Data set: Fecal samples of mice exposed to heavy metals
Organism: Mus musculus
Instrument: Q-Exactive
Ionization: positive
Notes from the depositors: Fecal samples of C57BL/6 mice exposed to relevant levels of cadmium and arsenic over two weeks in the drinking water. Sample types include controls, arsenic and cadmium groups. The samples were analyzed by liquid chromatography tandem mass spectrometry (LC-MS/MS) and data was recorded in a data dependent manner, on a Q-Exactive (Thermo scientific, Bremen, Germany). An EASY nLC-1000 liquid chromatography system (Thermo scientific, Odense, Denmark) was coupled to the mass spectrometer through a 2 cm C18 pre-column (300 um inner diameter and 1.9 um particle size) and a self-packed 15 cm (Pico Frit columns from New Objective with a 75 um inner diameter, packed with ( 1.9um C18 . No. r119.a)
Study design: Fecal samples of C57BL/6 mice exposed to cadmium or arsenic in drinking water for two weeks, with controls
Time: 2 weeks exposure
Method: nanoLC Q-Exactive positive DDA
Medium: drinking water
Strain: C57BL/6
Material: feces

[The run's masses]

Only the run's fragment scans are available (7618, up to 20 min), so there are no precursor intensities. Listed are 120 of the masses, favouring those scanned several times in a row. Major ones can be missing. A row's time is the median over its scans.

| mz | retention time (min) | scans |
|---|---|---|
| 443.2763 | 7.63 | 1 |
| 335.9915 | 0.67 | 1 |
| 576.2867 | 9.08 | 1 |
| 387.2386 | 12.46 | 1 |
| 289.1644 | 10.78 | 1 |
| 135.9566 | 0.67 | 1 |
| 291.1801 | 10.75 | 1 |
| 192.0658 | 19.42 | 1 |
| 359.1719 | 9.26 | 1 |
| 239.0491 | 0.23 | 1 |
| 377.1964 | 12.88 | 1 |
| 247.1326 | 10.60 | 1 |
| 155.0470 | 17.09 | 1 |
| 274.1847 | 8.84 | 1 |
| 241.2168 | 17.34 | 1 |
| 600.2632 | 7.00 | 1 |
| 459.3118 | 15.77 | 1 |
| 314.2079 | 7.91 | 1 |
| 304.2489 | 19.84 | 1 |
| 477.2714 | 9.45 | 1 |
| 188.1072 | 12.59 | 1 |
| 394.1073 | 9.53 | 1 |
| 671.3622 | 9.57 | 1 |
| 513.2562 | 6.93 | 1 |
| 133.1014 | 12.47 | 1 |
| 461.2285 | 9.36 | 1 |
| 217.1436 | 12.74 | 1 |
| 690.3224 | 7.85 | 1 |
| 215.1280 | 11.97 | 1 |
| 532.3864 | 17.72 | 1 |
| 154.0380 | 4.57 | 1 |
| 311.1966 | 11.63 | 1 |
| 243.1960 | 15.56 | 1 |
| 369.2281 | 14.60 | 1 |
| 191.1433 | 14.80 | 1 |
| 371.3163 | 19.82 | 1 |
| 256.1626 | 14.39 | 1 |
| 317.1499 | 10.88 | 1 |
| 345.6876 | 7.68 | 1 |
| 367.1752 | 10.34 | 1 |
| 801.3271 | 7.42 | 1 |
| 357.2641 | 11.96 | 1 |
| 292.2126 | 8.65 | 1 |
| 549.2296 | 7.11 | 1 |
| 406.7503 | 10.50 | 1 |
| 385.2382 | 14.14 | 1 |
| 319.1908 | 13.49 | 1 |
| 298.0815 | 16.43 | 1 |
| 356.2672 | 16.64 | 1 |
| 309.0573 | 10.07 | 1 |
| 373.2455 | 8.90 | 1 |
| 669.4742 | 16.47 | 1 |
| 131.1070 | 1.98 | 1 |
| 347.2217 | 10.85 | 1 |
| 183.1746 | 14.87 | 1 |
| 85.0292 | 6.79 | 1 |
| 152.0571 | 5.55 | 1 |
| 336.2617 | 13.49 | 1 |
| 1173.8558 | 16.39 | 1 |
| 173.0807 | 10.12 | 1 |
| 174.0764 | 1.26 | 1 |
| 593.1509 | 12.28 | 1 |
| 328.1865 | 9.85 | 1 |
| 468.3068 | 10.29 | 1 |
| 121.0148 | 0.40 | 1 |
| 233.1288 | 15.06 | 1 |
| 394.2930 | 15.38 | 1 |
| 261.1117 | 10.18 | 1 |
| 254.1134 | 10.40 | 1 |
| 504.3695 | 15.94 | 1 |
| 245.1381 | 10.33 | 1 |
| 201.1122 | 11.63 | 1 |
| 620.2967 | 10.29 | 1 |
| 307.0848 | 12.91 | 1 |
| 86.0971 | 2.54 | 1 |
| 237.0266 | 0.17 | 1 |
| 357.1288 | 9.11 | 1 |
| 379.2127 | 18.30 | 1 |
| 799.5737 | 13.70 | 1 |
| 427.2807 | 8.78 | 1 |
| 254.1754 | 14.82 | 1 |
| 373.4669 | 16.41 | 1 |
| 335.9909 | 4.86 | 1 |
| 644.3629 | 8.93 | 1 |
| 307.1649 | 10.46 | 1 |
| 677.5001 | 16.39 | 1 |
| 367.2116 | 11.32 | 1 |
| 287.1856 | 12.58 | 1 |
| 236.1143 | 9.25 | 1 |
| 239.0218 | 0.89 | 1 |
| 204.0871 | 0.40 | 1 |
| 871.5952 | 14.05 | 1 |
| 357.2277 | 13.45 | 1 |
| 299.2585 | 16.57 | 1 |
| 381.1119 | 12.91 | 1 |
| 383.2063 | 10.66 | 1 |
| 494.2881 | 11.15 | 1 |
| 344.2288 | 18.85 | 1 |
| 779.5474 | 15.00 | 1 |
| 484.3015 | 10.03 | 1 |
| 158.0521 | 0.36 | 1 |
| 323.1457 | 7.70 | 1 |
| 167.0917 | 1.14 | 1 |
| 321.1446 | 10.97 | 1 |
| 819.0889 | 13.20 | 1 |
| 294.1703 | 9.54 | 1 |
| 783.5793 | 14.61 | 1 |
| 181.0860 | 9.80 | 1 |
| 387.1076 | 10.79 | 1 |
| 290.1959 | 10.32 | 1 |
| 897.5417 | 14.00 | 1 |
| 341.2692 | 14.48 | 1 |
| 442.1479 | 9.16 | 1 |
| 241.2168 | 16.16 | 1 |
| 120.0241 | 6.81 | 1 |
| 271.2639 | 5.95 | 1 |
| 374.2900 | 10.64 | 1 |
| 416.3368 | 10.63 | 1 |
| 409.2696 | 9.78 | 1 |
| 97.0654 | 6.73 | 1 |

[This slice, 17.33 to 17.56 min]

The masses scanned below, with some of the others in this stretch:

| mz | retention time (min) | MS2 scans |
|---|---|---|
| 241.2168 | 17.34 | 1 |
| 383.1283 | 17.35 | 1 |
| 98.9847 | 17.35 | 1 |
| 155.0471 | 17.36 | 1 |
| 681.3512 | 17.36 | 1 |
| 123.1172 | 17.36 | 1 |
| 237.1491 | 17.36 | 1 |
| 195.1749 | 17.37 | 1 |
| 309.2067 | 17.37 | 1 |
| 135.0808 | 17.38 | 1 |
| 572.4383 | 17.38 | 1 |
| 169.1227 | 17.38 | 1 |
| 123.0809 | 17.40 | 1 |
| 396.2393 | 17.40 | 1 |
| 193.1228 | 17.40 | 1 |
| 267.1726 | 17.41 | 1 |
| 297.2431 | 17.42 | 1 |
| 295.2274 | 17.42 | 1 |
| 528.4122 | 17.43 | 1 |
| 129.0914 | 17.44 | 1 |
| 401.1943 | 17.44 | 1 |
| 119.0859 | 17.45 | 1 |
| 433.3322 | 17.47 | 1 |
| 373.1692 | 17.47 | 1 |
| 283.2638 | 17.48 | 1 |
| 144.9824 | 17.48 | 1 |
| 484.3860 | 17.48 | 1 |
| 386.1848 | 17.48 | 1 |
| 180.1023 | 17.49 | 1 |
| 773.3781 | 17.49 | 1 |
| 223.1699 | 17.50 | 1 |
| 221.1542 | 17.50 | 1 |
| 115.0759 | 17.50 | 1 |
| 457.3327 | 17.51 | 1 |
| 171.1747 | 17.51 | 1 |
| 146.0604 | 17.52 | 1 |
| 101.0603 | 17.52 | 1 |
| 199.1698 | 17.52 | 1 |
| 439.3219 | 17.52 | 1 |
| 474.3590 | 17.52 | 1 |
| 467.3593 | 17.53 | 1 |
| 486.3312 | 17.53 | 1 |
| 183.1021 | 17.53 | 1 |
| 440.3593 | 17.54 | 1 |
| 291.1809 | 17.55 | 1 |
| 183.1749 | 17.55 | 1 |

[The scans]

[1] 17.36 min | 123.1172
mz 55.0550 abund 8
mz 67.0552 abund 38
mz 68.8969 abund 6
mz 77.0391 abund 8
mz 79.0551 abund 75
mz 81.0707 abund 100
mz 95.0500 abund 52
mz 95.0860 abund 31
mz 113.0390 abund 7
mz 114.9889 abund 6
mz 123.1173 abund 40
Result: Ion formula C9H15+; adduct and structure open.
Peaks:
  m/z 123.1173 C9H15+ (precursor)
  m/z 95.0860 C7H11+ (loss of C2H4)
  m/z 81.0707 C6H9+ (loss of C3H6)
  m/z 79.0551 C6H7+ (loss of C3H8)
  m/z 67.0552 C5H7+ (loss of C4H8)
  m/z 55.0550 C4H7+ (loss of C5H8)

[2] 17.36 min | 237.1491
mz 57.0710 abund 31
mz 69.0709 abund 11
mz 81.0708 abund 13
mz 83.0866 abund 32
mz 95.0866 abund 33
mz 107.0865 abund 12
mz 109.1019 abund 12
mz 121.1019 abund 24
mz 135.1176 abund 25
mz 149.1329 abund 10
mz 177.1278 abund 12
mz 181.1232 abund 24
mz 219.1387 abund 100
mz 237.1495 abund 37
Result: Ion formula C14H21O3+; adduct and structure open.
Peaks:
  m/z 237.1495 C14H21O3+ (precursor)
  m/z 219.1387 C14H19O2+ (loss of H2O)
  m/z 181.1232 C11H17O2+ (loss of C3H4O)
  m/z 177.1278 C12H17O+ (loss of C2H4O2)
  m/z 149.1329 C11H17+ (loss of C3H4O3)
  m/z 135.1176 C10H15+ (loss of C4H6O3)
  m/z 121.1019 C9H13+ (loss of C5H8O3)
  m/z 109.1019 C8H13+ (loss of C6H8O3)
  m/z 107.0865 C8H11+ (loss of C6H10O3)
  m/z 95.0866 C7H11+ (loss of C7H10O3)
  m/z 83.0866 C6H11+ (loss of C8H10O3)
  m/z 81.0708 C6H9+ (loss of C8H12O3)
  m/z 69.0709 C5H9+ (loss of C9H12O3)
  m/z 57.0710 C4H9+ (loss of C10H12O3)

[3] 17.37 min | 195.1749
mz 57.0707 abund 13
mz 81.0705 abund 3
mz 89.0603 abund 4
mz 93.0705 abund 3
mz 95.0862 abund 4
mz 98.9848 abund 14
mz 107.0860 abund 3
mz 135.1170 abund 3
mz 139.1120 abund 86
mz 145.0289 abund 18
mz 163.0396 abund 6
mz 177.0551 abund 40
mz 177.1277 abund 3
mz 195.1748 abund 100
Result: Ion formula C13H23O+; adduct and structure open.
Peaks:
  m/z 195.1748 C13H23O+ (precursor)
  m/z 139.1120 C9H15O+ (loss of C4H8)
  m/z 95.0862 C7H11+ (loss of C6H12O)
  m/z 57.0707 C4H9+ (loss of C9H14O)

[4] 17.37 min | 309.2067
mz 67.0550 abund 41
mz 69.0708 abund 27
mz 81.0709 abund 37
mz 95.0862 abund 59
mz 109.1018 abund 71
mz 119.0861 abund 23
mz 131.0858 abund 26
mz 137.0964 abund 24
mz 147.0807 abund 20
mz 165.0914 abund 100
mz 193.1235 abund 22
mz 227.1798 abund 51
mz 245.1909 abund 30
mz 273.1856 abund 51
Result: Ion formula C18H29O4+; adduct and structure open.
Peaks:
  m/z 273.1856 C18H25O2+ (loss of 2 H2O)
  m/z 245.1909 C17H25O+ (loss of CH2O2 + H2O)
  m/z 227.1798 C17H23+
  m/z 193.1235 C12H17O2+ (loss of C6H12O2)
  m/z 165.0914 C10H13O2+ (loss of C8H16O2)
  m/z 147.0807 C10H11O+ (loss of C8H18O3)
  m/z 137.0964 C9H13O+ (loss of C9H16O3)
  m/z 131.0858 C10H11+ (loss of C8H18O4)
  m/z 119.0861 C9H11+ (loss of C9H18O4)
  m/z 109.1018 C8H13+
  m/z 95.0862 C7H11+
  m/z 81.0709 C6H9+
  m/z 69.0708 C5H9+
  m/z 67.0550 C5H7+

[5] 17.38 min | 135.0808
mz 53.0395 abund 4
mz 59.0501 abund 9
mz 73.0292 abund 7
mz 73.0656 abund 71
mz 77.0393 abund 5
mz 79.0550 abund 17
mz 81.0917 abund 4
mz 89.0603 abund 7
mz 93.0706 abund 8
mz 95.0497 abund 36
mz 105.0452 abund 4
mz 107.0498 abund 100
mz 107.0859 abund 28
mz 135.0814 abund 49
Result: Ion formula C9H11O+; adduct and structure open.
Peaks:
  m/z 135.0814 C9H11O+ (precursor)
  m/z 107.0859 C8H11+ (loss of CO)
  m/z 107.0498 C7H7O+ (loss of C2H4)
  m/z 95.0497 C6H7O+ (loss of C3H4)
  m/z 93.0706 C7H9+ (loss of C2H2O)
  m/z 79.0550 C6H7+ (loss of C3H4O)
  m/z 77.0393 C6H5+ (loss of C3H6O)
  m/z 59.0501 C3H7O+ (loss of C6H4)
  m/z 53.0395 C4H5+ (loss of C5H6O)

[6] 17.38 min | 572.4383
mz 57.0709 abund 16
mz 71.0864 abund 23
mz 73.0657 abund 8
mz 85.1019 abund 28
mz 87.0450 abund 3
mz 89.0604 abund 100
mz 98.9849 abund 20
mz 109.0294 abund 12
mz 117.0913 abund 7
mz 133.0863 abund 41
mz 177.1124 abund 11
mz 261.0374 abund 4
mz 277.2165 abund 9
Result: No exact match. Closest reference: Polidocanol, CCCCCCCCCCCCOCCOCCOCCOCCOCCOCCOCCOCCOCCO ([M+NH4]+ 600.4681), shifted by -28.0313 (-C2H4). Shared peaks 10, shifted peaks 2. Likely C28H58O10, observed as [M+NH4]+. Treat the relationship as a lead only.
Peaks:
  m/z 177.1124 C8H17O4+
  m/z 133.0863 C6H13O3+
  m/z 117.0913 C6H13O2+
  m/z 89.0604 C4H9O2+
  m/z 87.0450 C4H7O2+
  m/z 85.1019 C6H13+
  m/z 73.0657 C4H9O+
  m/z 71.0864 C5H11+
  m/z 57.0709 C4H9+

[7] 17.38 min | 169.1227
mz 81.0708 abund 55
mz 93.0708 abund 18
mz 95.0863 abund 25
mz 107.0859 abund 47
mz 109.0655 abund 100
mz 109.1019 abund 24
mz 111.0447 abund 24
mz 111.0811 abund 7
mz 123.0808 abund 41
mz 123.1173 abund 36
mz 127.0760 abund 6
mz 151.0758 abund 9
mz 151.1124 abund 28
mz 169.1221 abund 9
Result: Ion C10H17O2+, likely [M+H]+ of C10H16O2; structure open.
Possible structures for C10H16O2 [M+H]+ (probability):
  diosphenol, CC1=C(O)C(=O)C(C(C)C)CC1: 0.11
  Geranic acid, CC(C)=CCCC(C)=CC(=O)O: 0.05
  Massoia lactone, CCCCCC1CC=CC(=O)O1: 0.04
  none of these: 0.80
Peaks:
  m/z 169.1221 C10H17O2+ (precursor)
  m/z 151.1124 C10H15O+ (loss of H2O)
  m/z 127.0760 C7H11O2+ (loss of C3H6)
  m/z 123.1173 C9H15+ (loss of CH2O2)
  m/z 123.0808 C8H11O+ (loss of C2H6O)
  m/z 111.0811 C7H11O+ (loss of C3H6O)
  m/z 111.0447 C6H7O2+ (loss of C4H10)
  m/z 109.1019 C8H13+ (loss of C2H4O2)
  m/z 109.0655 C7H9O+ (loss of C3H8O)
  m/z 107.0859 C8H11+ (loss of C2H6O2)
  m/z 95.0863 C7H11+ (loss of C3H6O2)
  m/z 93.0708 C7H9+ (loss of C3H8O2)
  m/z 81.0708 C6H9+ (loss of C4H8O2)

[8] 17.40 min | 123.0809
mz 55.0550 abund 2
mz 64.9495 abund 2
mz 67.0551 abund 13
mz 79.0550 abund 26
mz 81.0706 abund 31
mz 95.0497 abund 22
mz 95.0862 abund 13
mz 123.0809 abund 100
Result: Ion C8H11O+, likely [M+H]+ of C8H10O; structure open.
Possible structures for C8H10O [M+H]+ (probability):
  4-Ethylphenol, CCc1ccc(O)cc1: 0.07
  1-Phenylethanol, CC(O)c1ccccc1: 0.07
  2-Ethylphenol, CCc1ccccc1O: 0.04
  2-Methylbenzyl alcohol, Cc1ccccc1CO: 0.03
  none of these: 0.79
Peaks:
  m/z 123.0809 C8H11O+ (precursor)
  m/z 95.0862 C7H11+ (loss of CO)
  m/z 95.0497 C6H7O+ (loss of C2H4)
  m/z 81.0706 C6H9+ (loss of C2H2O)
  m/z 79.0550 C6H7+ (loss of C2H4O)
  m/z 67.0551 C5H7+ (loss of C3H4O)
  m/z 55.0550 C4H7+ (loss of C4H4O)

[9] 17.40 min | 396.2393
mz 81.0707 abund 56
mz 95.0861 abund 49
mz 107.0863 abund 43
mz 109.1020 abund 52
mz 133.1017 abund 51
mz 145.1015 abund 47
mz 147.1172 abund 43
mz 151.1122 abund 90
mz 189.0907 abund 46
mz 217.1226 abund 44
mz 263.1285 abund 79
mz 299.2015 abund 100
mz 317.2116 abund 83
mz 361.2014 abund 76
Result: Ion C21H34NO6+, likely [M+NH4]+ of C21H30O6; structure open. Likely class: Prenol lipids.
Peaks:
  m/z 361.2014 C21H29O5+ (loss of H2O + NH3)
  m/z 317.2116 C20H29O3+ (loss of CH5NO3)
  m/z 299.2015 C20H27O2+
  m/z 263.1285 C15H19O4+ (loss of C6H15NO2)
  m/z 217.1226 C14H17O2+ (loss of C7H17NO4)
  m/z 151.1122 C10H15O+
  m/z 147.1172 C11H15+
  m/z 145.1015 C11H13+
  m/z 133.1017 C10H13+
  m/z 109.1020 C8H13+
  m/z 107.0863 C8H11+
  m/z 95.0861 C7H11+
  m/z 81.0707 C6H9+

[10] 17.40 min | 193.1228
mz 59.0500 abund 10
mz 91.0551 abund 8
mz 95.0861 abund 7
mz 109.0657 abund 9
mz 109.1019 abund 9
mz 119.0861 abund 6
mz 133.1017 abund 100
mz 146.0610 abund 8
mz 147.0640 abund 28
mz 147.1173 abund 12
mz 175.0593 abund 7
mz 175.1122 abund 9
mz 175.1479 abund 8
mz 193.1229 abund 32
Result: Ion formula C12H17O2+; adduct and structure open.
Peaks:
  m/z 193.1229 C12H17O2+ (precursor)
  m/z 175.1122 C12H15O+ (loss of H2O)
  m/z 147.1173 C11H15+ (loss of CH2O2)
  m/z 133.1017 C10H13+ (loss of C2H4O2)
  m/z 119.0861 C9H11+ (loss of C3H6O2)
  m/z 109.1019 C8H13+ (loss of C4H4O2)
  m/z 109.0657 C7H9O+ (loss of C5H8O)
  m/z 95.0861 C7H11+ (loss of C5H6O2)
  m/z 91.0551 C7H7+ (loss of C5H10O2)
  m/z 59.0500 C3H7O+ (loss of C9H10O)

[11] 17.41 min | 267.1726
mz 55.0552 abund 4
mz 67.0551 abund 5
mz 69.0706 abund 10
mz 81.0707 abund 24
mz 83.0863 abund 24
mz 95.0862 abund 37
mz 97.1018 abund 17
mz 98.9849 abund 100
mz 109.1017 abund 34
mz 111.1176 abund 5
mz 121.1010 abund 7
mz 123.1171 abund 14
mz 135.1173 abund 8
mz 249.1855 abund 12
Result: Ion C12H28O4P+, likely [M+H]+ of C12H27O4P; structure open.
Possible structures for C12H27O4P [M+H]+ (probability):
  Dodecyl dihydrogen phosphate, CCCCCCCCCCCCOP(=O)(O)O: 0.11
  none of these: 0.89
Peaks:
  m/z 135.1173 C10H15+
  m/z 123.1171 C9H15+
  m/z 121.1010 C9H13+
  m/z 111.1176 C8H15+
  m/z 109.1017 C8H13+
  m/z 98.9849 H4O4P+ (loss of C12H24)
  m/z 97.1018 C7H13+
  m/z 95.0862 C7H11+
  m/z 83.0863 C6H11+
  m/z 81.0707 C6H9+
  m/z 69.0706 C5H9+
  m/z 67.0551 C5H7+
  m/z 55.0552 C4H7+

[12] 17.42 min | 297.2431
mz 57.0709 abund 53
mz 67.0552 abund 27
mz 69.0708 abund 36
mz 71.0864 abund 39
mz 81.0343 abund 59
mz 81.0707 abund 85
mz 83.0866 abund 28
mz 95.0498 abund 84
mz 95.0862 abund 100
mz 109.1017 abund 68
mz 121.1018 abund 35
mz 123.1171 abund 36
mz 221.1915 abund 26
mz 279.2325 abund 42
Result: Ion formula C18H33O3+; adduct and structure open.
Peaks:
  m/z 279.2325 C18H31O2+ (loss of H2O)
  m/z 221.1915 C15H25O+ (loss of C3H8O2)
  m/z 123.1171 C9H15+ (loss of C9H18O3)
  m/z 121.1018 C9H13+ (loss of C9H20O3)
  m/z 109.1017 C8H13+ (loss of C10H20O3)
  m/z 95.0862 C7H11+
  m/z 95.0498 C6H7O+
  m/z 83.0866 C6H11+
  m/z 81.0707 C6H9+
  m/z 81.0343 C5H5O+
  m/z 71.0864 C5H11+
  m/z 69.0708 C5H9+
  m/z 67.0552 C5H7+
  m/z 57.0709 C4H9+

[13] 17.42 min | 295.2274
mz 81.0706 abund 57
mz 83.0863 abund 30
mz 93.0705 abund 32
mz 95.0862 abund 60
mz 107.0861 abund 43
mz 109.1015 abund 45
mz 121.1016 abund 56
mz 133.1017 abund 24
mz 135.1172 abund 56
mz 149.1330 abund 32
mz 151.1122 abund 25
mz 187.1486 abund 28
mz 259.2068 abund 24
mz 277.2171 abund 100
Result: Ion formula C18H31O3+; adduct and structure open.
Peaks:
  m/z 277.2171 C18H29O2+ (loss of H2O)
  m/z 259.2068 C18H27O+ (loss of 2 H2O)
  m/z 151.1122 C10H15O+ (loss of C8H16O2)
  m/z 149.1330 C11H17+ (loss of C7H14O3)
  m/z 135.1172 C10H15+ (loss of C8H16O3)
  m/z 133.1017 C10H13+ (loss of C8H18O3)
  m/z 121.1016 C9H13+ (loss of C9H18O3)
  m/z 109.1015 C8H13+ (loss of C10H18O3)
  m/z 107.0861 C8H11+ (loss of C10H20O3)
  m/z 95.0862 C7H11+
  m/z 93.0705 C7H9+
  m/z 83.0863 C6H11+
  m/z 81.0706 C6H9+

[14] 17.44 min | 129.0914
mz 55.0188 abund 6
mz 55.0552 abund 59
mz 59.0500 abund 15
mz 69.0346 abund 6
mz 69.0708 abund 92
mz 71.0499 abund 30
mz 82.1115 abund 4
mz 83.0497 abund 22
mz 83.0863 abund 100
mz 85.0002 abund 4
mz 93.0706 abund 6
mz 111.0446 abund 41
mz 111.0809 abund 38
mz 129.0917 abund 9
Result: Ion C7H13O2+, likely [M+H]+ of C7H12O2; structure open.
Peaks:
  m/z 129.0917 C7H13O2+ (precursor)
  m/z 111.0809 C7H11O+ (loss of H2O)
  m/z 93.0706 C7H9+ (loss of 2 H2O)
  m/z 83.0863 C6H11+ (loss of CH2O2)
  m/z 83.0497 C5H7O+ (loss of C2H6O)
  m/z 71.0499 C4H7O+ (loss of C3H6O)
  m/z 69.0708 C5H9+ (loss of C2H4O2)
  m/z 69.0346 C4H5O+ (loss of C3H8O)
  m/z 59.0500 C3H7O+ (loss of C4H6O)
  m/z 55.0552 C4H7+ (loss of C3H6O2)
  m/z 55.0188 C3H3O+ (loss of C4H10O)

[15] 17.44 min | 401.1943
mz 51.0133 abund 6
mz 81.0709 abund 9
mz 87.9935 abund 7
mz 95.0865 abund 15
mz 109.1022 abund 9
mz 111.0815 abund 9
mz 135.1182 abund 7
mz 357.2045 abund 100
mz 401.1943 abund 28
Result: Comes out with scan 9, and the two masses fit one molecule, C21H30O6, as [M+NH4]+ there and [M+Na]+ here. So this ion is probably C21H30NaO6+.
Possible structures for C21H30O6 [M+Na]+ (probability):
  CCCCCCCCCCC1(C)C=CC(=C2C(=O)OC(CC(=O)O)C2=O)O1: 0.32
  none of these: 0.68
Peaks:
  m/z 401.1943 C21H30NaO6+ (precursor)
  m/z 357.2045 C20H30NaO4+ (loss of CO2)
  m/z 135.1182 C10H15+
  m/z 111.0815 C7H11O+
  m/z 109.1022 C8H13+
  m/z 95.0865 C7H11+
  m/z 81.0709 C6H9+

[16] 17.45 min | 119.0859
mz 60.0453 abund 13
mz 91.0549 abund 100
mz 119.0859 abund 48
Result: Ion formula C9H11+; adduct and structure open. Possibly formed in the source.
Peaks:
  m/z 119.0859 C9H11+ (precursor)
  m/z 91.0549 C7H7+ (loss of C2H4)

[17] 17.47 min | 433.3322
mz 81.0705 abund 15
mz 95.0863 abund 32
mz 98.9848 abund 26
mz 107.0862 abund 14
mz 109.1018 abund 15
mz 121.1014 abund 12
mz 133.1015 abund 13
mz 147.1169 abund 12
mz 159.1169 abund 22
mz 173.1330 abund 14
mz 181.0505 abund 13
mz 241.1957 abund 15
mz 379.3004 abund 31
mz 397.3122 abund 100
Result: Ion formula C27H45O4+; adduct and structure open. Likely class: Steroids and steroid derivatives.
Possible structures (probability):
  3beta,4beta-dihydroxycholest-5-en-26-oate, CC(CCCC(C)C1CCC2C3CC=C4C(O)C(O)CCC4(C)C3CCC12C)C(=O)O as [M+H]+: 0.05
  trihydroxycholestanoic acid, CC(CCCC(C)C1CCC2C3C(O)CC4CC(O)CCC4(C)C3CC(O)C12C)C(=O)O as [M+H-H2O]+: 0.04
  CC(CCCC(C)C1CC(O)C2C3C(O)CC4CC(O)CCC4(C)C3CCC12C)C(=O)O as [M+H-H2O]+: 0.03
  CC(CCCC(C)C1C(O)CC2C3C(O)CC4CC(O)CCC4(C)C3CCC21C)C(=O)O as [M+H-H2O]+: 0.03
  none of these: 0.85
Peaks:
  m/z 397.3122 C27H41O2+ (loss of 2 H2O)
  m/z 379.3004 C27H39O+ (loss of 3 H2O)
  m/z 241.1957 C18H25+ (loss of C9H20O4)
  m/z 181.0505 C9H9O4+
  m/z 173.1330 C13H17+
  m/z 159.1169 C12H15+
  m/z 147.1169 C11H15+
  m/z 133.1015 C10H13+
  m/z 121.1014 C9H13+
  m/z 109.1018 C8H13+
  m/z 107.0862 C8H11+
  m/z 95.0863 C7H11+
  m/z 81.0705 C6H9+

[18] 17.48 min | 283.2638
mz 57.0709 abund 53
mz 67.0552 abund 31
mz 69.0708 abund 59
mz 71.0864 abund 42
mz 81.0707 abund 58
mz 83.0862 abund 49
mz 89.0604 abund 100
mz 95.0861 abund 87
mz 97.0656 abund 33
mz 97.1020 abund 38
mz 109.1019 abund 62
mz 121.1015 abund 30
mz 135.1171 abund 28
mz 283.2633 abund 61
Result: Ion C18H35O2+, likely [M+H]+ of C18H34O2; structure open.
Peaks:
  m/z 283.2633 C18H35O2+ (precursor)
  m/z 135.1171 C10H15+
  m/z 121.1015 C9H13+
  m/z 109.1019 C8H13+ (loss of C10H22O2)
  m/z 97.1020 C7H13+ (loss of C11H22O2)
  m/z 97.0656 C6H9O+ (loss of C12H26O)
  m/z 95.0861 C7H11+ (loss of C11H24O2)
  m/z 83.0862 C6H11+
  m/z 81.0707 C6H9+
  m/z 71.0864 C5H11+
  m/z 69.0708 C5H9+
  m/z 67.0552 C5H7+
  m/z 57.0709 C4H9+

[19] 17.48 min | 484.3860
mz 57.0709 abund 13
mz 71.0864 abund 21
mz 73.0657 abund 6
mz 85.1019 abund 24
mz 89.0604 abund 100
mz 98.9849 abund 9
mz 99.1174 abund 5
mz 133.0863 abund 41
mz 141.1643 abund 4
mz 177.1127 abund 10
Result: [M+NH4]+ of C24H50O8; a weak lead is CCCCCCCCCCOCCOCCOCCOCCOCCOCCOCCO or something close to it. Likely class: Organooxygen compounds.
Peaks:
  m/z 177.1127 C8H17O4+
  m/z 141.1643 C10H21+
  m/z 133.0863 C6H13O3+
  m/z 99.1174 C7H15+
  m/z 89.0604 C4H9O2+
  m/z 85.1019 C6H13+
  m/z 73.0657 C4H9O+
  m/z 71.0864 C5H11+
  m/z 57.0709 C4H9+

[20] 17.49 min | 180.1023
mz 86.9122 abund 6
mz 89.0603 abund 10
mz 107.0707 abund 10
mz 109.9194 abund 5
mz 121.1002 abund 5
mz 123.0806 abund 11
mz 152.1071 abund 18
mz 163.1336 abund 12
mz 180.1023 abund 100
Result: Ion formula C10H14NO2+; adduct and structure open. Possibly formed in the source.
Peaks:
  m/z 180.1023 C10H14NO2+ (precursor)
  m/z 152.1071 C9H14NO+ (loss of CO)
  m/z 123.0806 C8H11O+ (loss of C2H3NO)

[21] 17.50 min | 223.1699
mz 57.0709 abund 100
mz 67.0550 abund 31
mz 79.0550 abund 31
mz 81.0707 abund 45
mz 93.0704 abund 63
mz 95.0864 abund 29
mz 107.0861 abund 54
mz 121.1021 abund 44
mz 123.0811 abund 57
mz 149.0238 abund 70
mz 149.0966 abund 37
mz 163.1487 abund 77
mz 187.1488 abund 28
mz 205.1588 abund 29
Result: Ion formula C14H23O2+; adduct and structure open.
Peaks:
  m/z 205.1588 C14H21O+ (loss of H2O)
  m/z 187.1488 C14H19+ (loss of 2 H2O)
  m/z 163.1487 C12H19+ (loss of C2H4O2)
  m/z 149.0966 C10H13O+ (loss of C4H10O)
  m/z 123.0811 C8H11O+ (loss of C6H12O)
  m/z 121.1021 C9H13+ (loss of C5H10O2)
  m/z 107.0861 C8H11+ (loss of C6H12O2)
  m/z 95.0864 C7H11+ (loss of C7H12O2)
  m/z 93.0704 C7H9+ (loss of C7H14O2)
  m/z 81.0707 C6H9+ (loss of C8H14O2)
  m/z 79.0550 C6H7+ (loss of C8H16O2)
  m/z 67.0550 C5H7+ (loss of C9H16O2)
  m/z 57.0709 C4H9+ (loss of C10H14O2)

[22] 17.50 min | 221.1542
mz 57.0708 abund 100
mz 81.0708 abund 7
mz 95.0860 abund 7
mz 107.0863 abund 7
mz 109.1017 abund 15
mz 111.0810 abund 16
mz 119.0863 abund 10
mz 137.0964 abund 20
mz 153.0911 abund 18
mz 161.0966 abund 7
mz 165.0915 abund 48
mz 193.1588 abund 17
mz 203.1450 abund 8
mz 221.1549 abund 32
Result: Ion formula C14H21O2+; adduct and structure open.
Peaks:
  m/z 221.1549 C14H21O2+ (precursor)
  m/z 203.1450 C14H19O+ (loss of H2O)
  m/z 193.1588 C13H21O+ (loss of CO)
  m/z 165.0915 C10H13O2+ (loss of C4H8)
  m/z 161.0966 C11H13O+ (loss of C3H8O)
  m/z 153.0911 C9H13O2+ (loss of C5H8)
  m/z 137.0964 C9H13O+ (loss of C5H8O)
  m/z 119.0863 C9H11+ (loss of C5H10O2)
  m/z 111.0810 C7H11O+ (loss of C7H10O)
  m/z 109.1017 C8H13+ (loss of C6H8O2)
  m/z 107.0863 C8H11+ (loss of C6H10O2)
  m/z 95.0860 C7H11+ (loss of C7H10O2)
  m/z 81.0708 C6H9+ (loss of C8H12O2)
  m/z 57.0708 C4H9+ (loss of C10H12O2)

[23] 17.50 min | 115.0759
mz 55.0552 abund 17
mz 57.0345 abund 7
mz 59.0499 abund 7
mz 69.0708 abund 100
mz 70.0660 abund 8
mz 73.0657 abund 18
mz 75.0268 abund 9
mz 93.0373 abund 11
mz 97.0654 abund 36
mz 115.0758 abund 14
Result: Ion C6H11O2+, likely [M+H]+ of C6H10O2; structure open.
Possible structures for C6H10O2 [M+H]+ (probability):
  hex-4-enoic acid, CC=CCCC(=O)O: 0.07
  4-methyl-4-pentenoic acid, C=C(C)CCC(=O)O: 0.05
  Hexane-2,5-dione, CC(=O)CCC(C)=O: 0.05
  none of these: 0.83
Peaks:
  m/z 115.0758 C6H11O2+ (precursor)
  m/z 97.0654 C6H9O+ (loss of H2O)
  m/z 73.0657 C4H9O+ (loss of C2H2O)
  m/z 69.0708 C5H9+ (loss of CH2O2)
  m/z 59.0499 C3H7O+ (loss of C3H4O)
  m/z 57.0345 C3H5O+ (loss of C3H6O)
  m/z 55.0552 C4H7+ (loss of C2H4O2)

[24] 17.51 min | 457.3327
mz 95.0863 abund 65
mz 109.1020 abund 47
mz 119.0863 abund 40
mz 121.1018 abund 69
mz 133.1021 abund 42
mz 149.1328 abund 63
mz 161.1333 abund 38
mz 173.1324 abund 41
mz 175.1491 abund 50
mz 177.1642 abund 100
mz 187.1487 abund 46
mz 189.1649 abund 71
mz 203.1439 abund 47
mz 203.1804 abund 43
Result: Level 3: related to the [M+H]+ ion of Betulonic acid, C=C(C)C1CCC2(C(=O)O)CCC3(C)C(CCC4C5(C)CCC(=O)C(C)(C)C5CCC43C)C12, with +O -CH2 (+1.9793 Da). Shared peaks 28, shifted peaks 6. So [M+H]+ of C29H44O4. The link is tentative.
Peaks:
  m/z 203.1804 C15H23+
  m/z 203.1439 C14H19O+
  m/z 189.1649 C14H21+
  m/z 187.1487 C14H19+
  m/z 177.1642 C13H21+
  m/z 175.1491 C13H19+
  m/z 173.1324 C13H17+
  m/z 161.1333 C12H17+
  m/z 149.1328 C11H17+
  m/z 133.1021 C10H13+
  m/z 121.1018 C9H13+
  m/z 119.0863 C9H11+
  m/z 109.1020 C8H13+
  m/z 95.0863 C7H11+

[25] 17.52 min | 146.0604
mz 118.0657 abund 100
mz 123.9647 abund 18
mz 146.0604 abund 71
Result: Ion formula C9H8NO+; adduct and structure open.
Peaks:
  m/z 146.0604 C9H8NO+ (precursor)
  m/z 118.0657 C8H8N+ (loss of CO)

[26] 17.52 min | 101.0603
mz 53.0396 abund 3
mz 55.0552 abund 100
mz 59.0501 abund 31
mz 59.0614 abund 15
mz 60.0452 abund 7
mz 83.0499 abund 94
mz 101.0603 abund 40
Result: Ion formula C5H9O2+; adduct and structure open. Likely class: Lactones. Possibly formed in the source.
Peaks:
  m/z 101.0603 C5H9O2+ (precursor)
  m/z 83.0499 C5H7O+ (loss of H2O)
  m/z 59.0501 C3H7O+ (loss of C2H2O)
  m/z 55.0552 C4H7+ (loss of CH2O2)

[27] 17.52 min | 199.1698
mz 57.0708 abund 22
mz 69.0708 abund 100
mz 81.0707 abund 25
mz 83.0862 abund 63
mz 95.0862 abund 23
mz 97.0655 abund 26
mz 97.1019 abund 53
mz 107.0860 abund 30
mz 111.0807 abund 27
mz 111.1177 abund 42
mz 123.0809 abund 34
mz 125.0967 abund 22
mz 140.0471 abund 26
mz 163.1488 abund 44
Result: Ion C12H23O2+, likely [M+H]+ of C12H22O2; structure open.
Possible structures for C12H22O2 [M+H]+ (probability):
  5-Dodecanolide, CCCCCCCC1CCCC(=O)O1: 0.06
  oct-7-enyl 2-methylpropanoate, C=CCCCCCCOC(=O)C(C)C: 0.04
  none of these: 0.90
Peaks:
  m/z 163.1488 C12H19+ (loss of 2 H2O)
  m/z 125.0967 C8H13O+ (loss of C4H10O)
  m/z 111.1177 C8H15+ (loss of C4H8O2)
  m/z 111.0807 C7H11O+ (loss of C5H12O)
  m/z 107.0860 C8H11+
  m/z 97.1019 C7H13+ (loss of C5H10O2)
  m/z 97.0655 C6H9O+ (loss of C6H14O)
  m/z 95.0862 C7H11+ (loss of C5H12O2)
  m/z 83.0862 C6H11+ (loss of C6H12O2)
  m/z 81.0707 C6H9+ (loss of C6H14O2)
  m/z 69.0708 C5H9+ (loss of C7H14O2)
  m/z 57.0708 C4H9+ (loss of C8H14O2)

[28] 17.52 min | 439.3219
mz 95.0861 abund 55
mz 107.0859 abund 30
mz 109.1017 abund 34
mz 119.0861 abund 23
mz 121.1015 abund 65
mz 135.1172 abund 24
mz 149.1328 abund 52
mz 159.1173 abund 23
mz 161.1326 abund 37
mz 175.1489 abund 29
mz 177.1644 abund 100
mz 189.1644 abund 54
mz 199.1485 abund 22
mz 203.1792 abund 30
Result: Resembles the [M+H-H2O]+ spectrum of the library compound (CC(=CCCC(C)C1CCC2(C)C3=CCC4C(C)(C)C(=O)CCC4(C)C3CCC12C)C(=O)O, m/z 437.3414); the precursor differs by +O -CH2. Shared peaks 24, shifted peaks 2. Ion formula C29H43O3+. The link is tentative.
Peaks:
  m/z 189.1644 C14H21+
  m/z 175.1489 C13H19+
  m/z 161.1326 C12H17+
  m/z 159.1173 C12H15+
  m/z 149.1328 C11H17+
  m/z 135.1172 C10H15+
  m/z 121.1015 C9H13+
  m/z 119.0861 C9H11+
  m/z 109.1017 C8H13+
  m/z 107.0859 C8H11+
  m/z 95.0861 C7H11+

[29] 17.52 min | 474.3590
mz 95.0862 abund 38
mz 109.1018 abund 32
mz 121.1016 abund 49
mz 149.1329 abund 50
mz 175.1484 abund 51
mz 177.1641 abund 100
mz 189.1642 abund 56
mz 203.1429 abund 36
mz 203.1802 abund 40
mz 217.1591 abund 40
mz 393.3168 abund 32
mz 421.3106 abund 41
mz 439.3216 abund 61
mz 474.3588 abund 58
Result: Ion formula C29H48NO4+; adduct and structure open.
Peaks:
  m/z 474.3588 C29H48NO4+ (precursor)
  m/z 439.3216 C29H43O3+ (loss of H2O + NH3)
  m/z 421.3106 C29H41O2+ (loss of 2 H2O + NH3)
  m/z 393.3168 C28H41O+
  m/z 217.1591 C15H21O+
  m/z 203.1802 C15H23+
  m/z 189.1642 C14H21+
  m/z 177.1641 C13H21+
  m/z 175.1484 C13H19+
  m/z 149.1329 C11H17+
  m/z 121.1016 C9H13+
  m/z 109.1018 C8H13+
  m/z 95.0862 C7H11+

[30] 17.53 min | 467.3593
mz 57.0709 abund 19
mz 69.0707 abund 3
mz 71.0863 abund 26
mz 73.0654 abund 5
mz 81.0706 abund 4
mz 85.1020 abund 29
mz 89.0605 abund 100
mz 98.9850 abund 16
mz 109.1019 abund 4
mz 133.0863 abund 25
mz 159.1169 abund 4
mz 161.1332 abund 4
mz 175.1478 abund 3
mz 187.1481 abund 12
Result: Elutes with scan 19, and the two masses fit one molecule, C24H50O8, as [M+NH4]+ there and [M+H]+ here. That would make the ion C24H51O8+.
Peaks:
  m/z 187.1481 C14H19+
  m/z 133.0863 C6H13O3+
  m/z 109.1019 C8H13+
  m/z 89.0605 C4H9O2+
  m/z 85.1020 C6H13+
  m/z 81.0706 C6H9+
  m/z 73.0654 C4H9O+
  m/z 71.0863 C5H11+
  m/z 57.0709 C4H9+

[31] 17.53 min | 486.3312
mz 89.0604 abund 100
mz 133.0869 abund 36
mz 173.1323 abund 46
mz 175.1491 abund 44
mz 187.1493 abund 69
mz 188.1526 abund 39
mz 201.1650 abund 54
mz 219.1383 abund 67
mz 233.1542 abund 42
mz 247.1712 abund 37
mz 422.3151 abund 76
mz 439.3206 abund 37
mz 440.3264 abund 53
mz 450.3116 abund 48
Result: Mass differences fit 2 H2O to 450.3116, CH2O2 to 440.3264, CH2O2 + H2O to 422.3151. Low-mass fragments fit 133.0869 C6H13O3+, 89.0604 C4H9O2+.

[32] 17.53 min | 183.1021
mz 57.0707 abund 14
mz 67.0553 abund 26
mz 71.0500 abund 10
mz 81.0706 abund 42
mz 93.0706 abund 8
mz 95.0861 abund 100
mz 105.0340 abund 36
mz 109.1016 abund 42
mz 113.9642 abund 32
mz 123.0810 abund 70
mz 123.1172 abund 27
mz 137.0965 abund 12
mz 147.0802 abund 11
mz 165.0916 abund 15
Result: Ion C10H15O3+, likely [M+H]+ of C10H14O3; structure open.
Peaks:
  m/z 165.0916 C10H13O2+ (loss of H2O)
  m/z 147.0802 C10H11O+ (loss of 2 H2O)
  m/z 137.0965 C9H13O+ (loss of CH2O2)
  m/z 123.0810 C8H11O+ (loss of C2H4O2)
  m/z 109.1016 C8H13+ (loss of C2H2O3)
  m/z 105.0340 C7H5O+
  m/z 95.0861 C7H11+ (loss of C3H4O3)
  m/z 93.0706 C7H9+ (loss of C3H6O3)
  m/z 81.0706 C6H9+ (loss of C4H6O3)
  m/z 71.0500 C4H7O+ (loss of C6H8O2)
  m/z 67.0553 C5H7+ (loss of C5H8O3)
  m/z 57.0707 C4H9+ (loss of C6H6O3)

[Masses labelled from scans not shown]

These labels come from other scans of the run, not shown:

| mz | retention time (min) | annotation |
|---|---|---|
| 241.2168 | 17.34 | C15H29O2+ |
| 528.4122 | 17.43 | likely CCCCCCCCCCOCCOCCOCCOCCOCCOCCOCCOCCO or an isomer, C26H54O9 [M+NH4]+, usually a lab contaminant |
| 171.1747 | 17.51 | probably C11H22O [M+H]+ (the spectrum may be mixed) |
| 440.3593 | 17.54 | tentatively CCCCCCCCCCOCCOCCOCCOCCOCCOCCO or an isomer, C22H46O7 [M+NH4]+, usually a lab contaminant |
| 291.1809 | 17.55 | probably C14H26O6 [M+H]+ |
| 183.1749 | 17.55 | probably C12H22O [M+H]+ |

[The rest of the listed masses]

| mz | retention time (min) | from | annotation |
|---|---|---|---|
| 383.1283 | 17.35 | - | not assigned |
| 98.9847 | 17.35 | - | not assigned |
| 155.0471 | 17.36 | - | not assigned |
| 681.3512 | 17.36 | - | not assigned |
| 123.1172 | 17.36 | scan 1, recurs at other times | C9H15+ (perhaps background, or a peak's tail) |
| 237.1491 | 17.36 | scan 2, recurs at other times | C14H21O3+ (perhaps background, or a peak's tail) |
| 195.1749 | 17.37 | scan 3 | C13H23O+ |
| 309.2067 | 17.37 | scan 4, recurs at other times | C18H29O4+ (perhaps background, or a peak's tail) |
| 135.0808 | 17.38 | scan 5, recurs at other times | C9H11O+ (perhaps background, or a peak's tail) |
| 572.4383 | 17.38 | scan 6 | probably C28H58O10 [M+NH4]+ |
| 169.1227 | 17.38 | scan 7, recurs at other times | probably C10H16O2 [M+H]+ (perhaps background, or a peak's tail) |
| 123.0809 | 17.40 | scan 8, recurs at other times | probably C8H10O [M+H]+ (perhaps background, or a peak's tail) |
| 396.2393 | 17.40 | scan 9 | probably C21H30O6 [M+NH4]+ |
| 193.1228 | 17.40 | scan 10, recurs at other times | C12H17O2+ (perhaps background, or a peak's tail) |
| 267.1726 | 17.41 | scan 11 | probably C12H27O4P [M+H]+ |
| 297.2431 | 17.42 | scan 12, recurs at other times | C18H33O3+ (perhaps background, or a peak's tail) |
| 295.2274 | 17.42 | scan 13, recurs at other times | C18H31O3+ (perhaps background, or a peak's tail) |
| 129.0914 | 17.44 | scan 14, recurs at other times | probably C7H12O2 [M+H]+ (perhaps background, or a peak's tail) |
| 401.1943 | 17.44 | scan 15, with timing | probably [M+Na]+ of the molecule that gives 396.2393 (C21H30O6) |
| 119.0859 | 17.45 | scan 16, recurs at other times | C9H11+ (perhaps background, or a peak's tail) |
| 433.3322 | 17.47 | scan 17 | C27H45O4+ |
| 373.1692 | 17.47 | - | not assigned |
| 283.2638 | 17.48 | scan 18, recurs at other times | probably C18H34O2 [M+H]+ (perhaps background, or a peak's tail) |
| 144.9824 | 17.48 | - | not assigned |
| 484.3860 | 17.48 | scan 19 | tentatively CCCCCCCCCCOCCOCCOCCOCCOCCOCCOCCO or an isomer, C24H50O8 [M+NH4]+, usually a lab contaminant |
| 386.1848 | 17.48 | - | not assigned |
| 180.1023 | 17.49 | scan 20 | C10H14NO2+ |
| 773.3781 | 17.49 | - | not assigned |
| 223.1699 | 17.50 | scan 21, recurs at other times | C14H23O2+ (perhaps background, or a peak's tail) |
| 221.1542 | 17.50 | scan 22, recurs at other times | C14H21O2+ (perhaps background, or a peak's tail) |
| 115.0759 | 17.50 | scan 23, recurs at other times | probably C6H10O2 [M+H]+ (perhaps background, or a peak's tail) |
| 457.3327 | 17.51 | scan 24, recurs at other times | probably C29H44O4 [M+H]+ (perhaps background, or a peak's tail) |
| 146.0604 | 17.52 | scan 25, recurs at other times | C9H8NO+ (perhaps background, or a peak's tail) |
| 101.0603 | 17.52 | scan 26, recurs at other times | C5H9O2+ (perhaps background, or a peak's tail) |
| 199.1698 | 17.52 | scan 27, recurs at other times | probably C12H22O2 [M+H]+ (perhaps background, or a peak's tail) |
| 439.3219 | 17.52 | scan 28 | C29H43O3+ |
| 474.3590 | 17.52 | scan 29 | C29H48NO4+ |
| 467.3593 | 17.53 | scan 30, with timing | probably [M+H]+ of the molecule that gives 484.3860 (tentatively CCCCCCCCCCOCCOCCOCCOCCOCCOCCOCCO or an isomer), usually a lab contaminant |
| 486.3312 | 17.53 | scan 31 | not assigned |
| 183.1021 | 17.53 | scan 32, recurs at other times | probably C10H14O3 [M+H]+ (perhaps background, or a peak's tail) |

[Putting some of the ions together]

- At 17.40 min, 2 masses probably come from one molecule, C21H30O6: 396.2393 [M+NH4]+ and 401.1943 [M+Na]+.
- At 17.48 min, 2 masses probably come from one molecule, tentatively CCCCCCCCCCOCCOCCOCCOCCOCCOCCOCCO or an isomer (C24H50O8), usually a lab contaminant: 484.3860 [M+NH4]+ and 467.3593 [M+H]+.